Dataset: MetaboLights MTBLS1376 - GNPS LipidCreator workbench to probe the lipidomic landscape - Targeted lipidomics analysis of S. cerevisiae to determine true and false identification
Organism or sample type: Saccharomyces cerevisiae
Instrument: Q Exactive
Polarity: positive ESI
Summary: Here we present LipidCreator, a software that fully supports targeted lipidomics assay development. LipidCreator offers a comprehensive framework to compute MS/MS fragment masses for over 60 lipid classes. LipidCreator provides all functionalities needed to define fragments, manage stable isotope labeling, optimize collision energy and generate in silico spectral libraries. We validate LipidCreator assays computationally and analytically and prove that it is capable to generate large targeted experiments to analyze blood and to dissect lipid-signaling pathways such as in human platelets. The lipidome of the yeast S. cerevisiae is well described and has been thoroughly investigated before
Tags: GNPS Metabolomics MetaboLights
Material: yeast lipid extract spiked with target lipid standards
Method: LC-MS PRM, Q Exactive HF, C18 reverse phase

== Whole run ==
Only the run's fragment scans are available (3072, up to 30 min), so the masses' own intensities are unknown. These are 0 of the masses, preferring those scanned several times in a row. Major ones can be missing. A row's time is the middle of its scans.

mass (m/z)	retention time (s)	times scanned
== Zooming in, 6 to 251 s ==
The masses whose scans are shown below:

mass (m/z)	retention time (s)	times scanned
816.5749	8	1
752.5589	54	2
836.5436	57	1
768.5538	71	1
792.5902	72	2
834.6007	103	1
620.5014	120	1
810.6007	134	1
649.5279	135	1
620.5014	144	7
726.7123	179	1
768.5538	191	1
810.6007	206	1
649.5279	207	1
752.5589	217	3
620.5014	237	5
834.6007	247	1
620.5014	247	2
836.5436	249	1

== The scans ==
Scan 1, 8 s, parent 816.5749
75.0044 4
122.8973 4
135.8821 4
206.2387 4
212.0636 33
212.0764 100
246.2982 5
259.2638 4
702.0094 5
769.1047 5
Ion formula probably C44H83NO10P+. (p = 0.55).
Peak formulas, by exact mass: m/z 259.2638 C16H35O2+; m/z 212.0764 C6H14NO7+

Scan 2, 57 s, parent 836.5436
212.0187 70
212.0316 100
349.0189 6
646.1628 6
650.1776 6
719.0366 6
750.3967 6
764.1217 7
Ion formula probably C46H79NO10P+. (p = 0.52).
Peak formulas, by exact mass: m/z 212.0316 C5H11NO6P+; m/z 212.0187 C8H6NO6+

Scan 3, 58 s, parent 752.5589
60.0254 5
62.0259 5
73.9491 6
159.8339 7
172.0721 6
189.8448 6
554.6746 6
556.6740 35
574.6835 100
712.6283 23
Ion formula probably C43H79NO7P+. Some main peaks are unassigned, so the spectrum may be mixed.

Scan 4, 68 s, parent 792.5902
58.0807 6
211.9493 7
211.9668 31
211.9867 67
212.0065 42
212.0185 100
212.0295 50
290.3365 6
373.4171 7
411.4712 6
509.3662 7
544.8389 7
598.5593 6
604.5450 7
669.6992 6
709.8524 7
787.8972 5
Ion formula probably C46H83NO7P+.

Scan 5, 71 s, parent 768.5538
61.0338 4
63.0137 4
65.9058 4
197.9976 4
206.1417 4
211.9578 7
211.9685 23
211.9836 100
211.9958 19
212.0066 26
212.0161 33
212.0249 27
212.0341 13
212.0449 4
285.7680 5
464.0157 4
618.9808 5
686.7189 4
Ion formula probably C43H79NO8P+.

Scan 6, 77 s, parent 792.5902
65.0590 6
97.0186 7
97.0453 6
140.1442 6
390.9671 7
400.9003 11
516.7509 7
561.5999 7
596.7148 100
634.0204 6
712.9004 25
Ion formula probably C46H83NO7P+. Some main peaks are unassigned, so the spectrum may be mixed.

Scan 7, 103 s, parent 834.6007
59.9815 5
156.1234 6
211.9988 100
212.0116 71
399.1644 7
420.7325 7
A weak lead: PC 40:6, C48H84NO8P, [M+H]+. (p = 0.69).
Peak formulas, by exact mass: m/z 212.0116 C8H7NO4P+

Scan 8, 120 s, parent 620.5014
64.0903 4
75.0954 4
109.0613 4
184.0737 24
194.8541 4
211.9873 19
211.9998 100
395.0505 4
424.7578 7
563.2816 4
Ion formula probably C34H71NO6P+.

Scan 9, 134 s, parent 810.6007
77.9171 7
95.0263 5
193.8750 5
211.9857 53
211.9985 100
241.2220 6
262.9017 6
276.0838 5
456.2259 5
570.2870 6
C46H85NO8P+; most likely C46H84NO8P as [M+H]+. No structure assigned. (p = 0.72).
Peak formulas, by exact mass: m/z 276.0838 C7H19NO8P+

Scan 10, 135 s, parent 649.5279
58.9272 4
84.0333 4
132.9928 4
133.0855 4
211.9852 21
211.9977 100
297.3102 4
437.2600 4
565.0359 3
Formula candidates: C35H74N2O6P+ 0.22.

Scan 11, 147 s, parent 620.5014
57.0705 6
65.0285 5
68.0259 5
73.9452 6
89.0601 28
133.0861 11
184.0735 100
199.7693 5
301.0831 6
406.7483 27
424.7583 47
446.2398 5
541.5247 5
A weak lead: LPC O-26:1, C34H70NO6P, [M+H]+. The call may need more than this one scan. (p = 0.52).
Peak formulas, by exact mass: m/z 57.0705 C4H9+

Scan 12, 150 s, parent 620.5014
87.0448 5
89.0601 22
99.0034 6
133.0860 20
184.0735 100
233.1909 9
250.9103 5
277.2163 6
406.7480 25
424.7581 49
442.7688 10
By mass alone: 133.0860 C6H13O3+, 89.0601 C4H9O2+.

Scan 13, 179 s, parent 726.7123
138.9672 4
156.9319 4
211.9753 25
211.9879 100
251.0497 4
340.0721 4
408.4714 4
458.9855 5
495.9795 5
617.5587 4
Ion formula probably C49H92NO2+. Some main peaks are unassigned, so the spectrum may be mixed.

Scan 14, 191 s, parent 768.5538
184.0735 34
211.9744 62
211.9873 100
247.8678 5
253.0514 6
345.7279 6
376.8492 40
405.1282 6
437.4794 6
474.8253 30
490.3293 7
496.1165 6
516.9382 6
C43H79NO8P+; most likely C43H78NO8P as [M+H]+. No structure assigned. (p = 0.70).
Peak formulas, by exact mass: m/z 490.3293 C25H49NO6P+; m/z 211.9873 C8H5O5P+•

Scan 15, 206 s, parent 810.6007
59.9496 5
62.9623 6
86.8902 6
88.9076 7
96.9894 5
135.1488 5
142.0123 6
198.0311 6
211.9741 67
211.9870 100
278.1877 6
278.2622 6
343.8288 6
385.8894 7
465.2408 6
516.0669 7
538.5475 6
Probably PC 38:4, C46H84NO8P, as [M+H]+. (p = 0.74).
Peak formulas, by exact mass: m/z 278.1877 C13H29NO3P+; m/z 211.9870 C8H5O5P+•; m/z 198.0311 C8H9NO3P+

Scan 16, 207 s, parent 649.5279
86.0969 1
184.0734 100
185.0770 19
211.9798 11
C35H74N2O6P+; most likely C35H73N2O6P as [M+H]+. No structure assigned. (p = 0.99) Likely class: Sphingolipids.

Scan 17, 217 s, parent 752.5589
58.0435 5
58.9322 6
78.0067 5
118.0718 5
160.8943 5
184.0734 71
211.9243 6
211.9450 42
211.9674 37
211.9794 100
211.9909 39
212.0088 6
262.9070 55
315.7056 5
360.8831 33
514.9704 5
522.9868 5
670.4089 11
The ion is best explained as C43H79NO7P+.

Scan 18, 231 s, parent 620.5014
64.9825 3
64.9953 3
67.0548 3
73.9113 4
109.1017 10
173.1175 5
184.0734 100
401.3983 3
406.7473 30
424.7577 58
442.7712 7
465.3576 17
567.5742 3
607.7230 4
Probably CerP 34:0;O2, C34H70NO6P, as [M+H]+. This scan alone may not settle the call. (p = 0.78).
Peak formulas, by exact mass: m/z 173.1175 C9H17O3+; m/z 109.1017 C8H13+

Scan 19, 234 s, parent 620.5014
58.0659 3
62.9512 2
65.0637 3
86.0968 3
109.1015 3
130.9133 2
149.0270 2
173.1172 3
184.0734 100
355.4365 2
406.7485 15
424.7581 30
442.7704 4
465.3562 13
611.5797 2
Probably CerP 34:0;O2, C34H70NO6P, as [M+H]+. This scan alone may not settle the call. (p = 0.78)

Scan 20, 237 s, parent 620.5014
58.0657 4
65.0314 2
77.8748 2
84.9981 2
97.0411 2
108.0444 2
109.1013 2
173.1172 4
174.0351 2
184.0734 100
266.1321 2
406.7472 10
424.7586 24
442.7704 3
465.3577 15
Probably CerP 34:0;O2, C34H70NO6P, as [M+H]+. This scan alone may not settle the call. (p = 0.78).
Peak formulas, by exact mass: m/z 173.1172 C9H17O3+

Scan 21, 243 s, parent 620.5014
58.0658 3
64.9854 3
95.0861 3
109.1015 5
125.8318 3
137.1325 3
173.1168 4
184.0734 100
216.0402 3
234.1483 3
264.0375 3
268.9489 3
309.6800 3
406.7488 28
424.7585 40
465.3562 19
Probably CerP 34:0;O2, C34H70NO6P, as [M+H]+. This scan alone may not settle the call. (p = 0.78).
Peak formulas, by exact mass: m/z 109.1015 C8H13+

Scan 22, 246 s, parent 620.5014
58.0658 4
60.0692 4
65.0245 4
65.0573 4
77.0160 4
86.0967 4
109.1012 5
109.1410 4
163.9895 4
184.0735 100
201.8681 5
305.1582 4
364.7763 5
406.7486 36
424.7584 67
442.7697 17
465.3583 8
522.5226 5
Ion formula probably C34H71NO6P+. This scan alone may not settle the call. Some main peaks are unassigned, so the spectrum may be mixed.

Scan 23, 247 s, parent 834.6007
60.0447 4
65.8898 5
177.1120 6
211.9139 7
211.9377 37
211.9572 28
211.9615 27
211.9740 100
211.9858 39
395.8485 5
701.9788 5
A weak lead: PC 40:6, C48H84NO8P, [M+H]+.

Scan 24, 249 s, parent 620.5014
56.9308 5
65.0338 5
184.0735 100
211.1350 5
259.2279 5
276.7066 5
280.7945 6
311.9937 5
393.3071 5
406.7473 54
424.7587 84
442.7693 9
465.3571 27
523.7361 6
Ion formula probably C34H71NO6P+. This scan alone may not settle the call. Some main peaks are unassigned, so the spectrum may be mixed.

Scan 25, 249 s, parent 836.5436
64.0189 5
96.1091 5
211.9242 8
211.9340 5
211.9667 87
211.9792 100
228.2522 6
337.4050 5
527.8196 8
Ion formula probably C46H79NO10P+.

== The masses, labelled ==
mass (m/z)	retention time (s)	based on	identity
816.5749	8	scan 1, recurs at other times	tentatively C44H83NO10P+ (perhaps background, or a peak's tail)
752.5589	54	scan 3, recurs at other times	tentatively C43H79NO7P+ (the spectrum may be mixed) (perhaps background, or a peak's tail)
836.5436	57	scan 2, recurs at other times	tentatively C46H79NO10P+ (perhaps background, or a peak's tail)
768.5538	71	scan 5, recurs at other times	tentatively C43H79NO8P+ (perhaps background, or a peak's tail)
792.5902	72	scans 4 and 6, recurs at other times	tentatively C46H83NO7P+ (perhaps background, or a peak's tail)
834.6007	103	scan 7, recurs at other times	tentatively PC 40:6, C48H84NO8P [M+H]+ (perhaps background, or a peak's tail)
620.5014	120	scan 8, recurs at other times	tentatively C34H71NO6P+ (perhaps background, or a peak's tail)
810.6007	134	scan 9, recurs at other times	probably C46H84NO8P [M+H]+ (perhaps background, or a peak's tail)
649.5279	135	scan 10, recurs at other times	not assigned (perhaps background, or a peak's tail)
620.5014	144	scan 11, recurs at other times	tentatively LPC O-26:1, C34H70NO6P [M+H]+ (perhaps background, or a peak's tail)
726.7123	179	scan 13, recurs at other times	tentatively C49H92NO2+ (the spectrum may be mixed) (perhaps background, or a peak's tail)
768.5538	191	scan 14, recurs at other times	probably C43H78NO8P [M+H]+ (perhaps background, or a peak's tail)
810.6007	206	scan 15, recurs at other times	likely PC 38:4, C46H84NO8P [M+H]+ (perhaps background, or a peak's tail)
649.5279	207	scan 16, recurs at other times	probably C35H73N2O6P [M+H]+ (perhaps background, or a peak's tail)
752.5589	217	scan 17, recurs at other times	C43H79NO7P+ (perhaps background, or a peak's tail)
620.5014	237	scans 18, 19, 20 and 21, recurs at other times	likely CerP 34:0;O2, C34H70NO6P [M+H]+ (perhaps background, or a peak's tail)
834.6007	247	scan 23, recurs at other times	tentatively PC 40:6, C48H84NO8P [M+H]+ (perhaps background, or a peak's tail)
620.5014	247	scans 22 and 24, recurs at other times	tentatively C34H71NO6P+ (the spectrum may be mixed) (perhaps background, or a peak's tail)
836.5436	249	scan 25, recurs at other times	tentatively C46H79NO10P+ (perhaps background, or a peak's tail)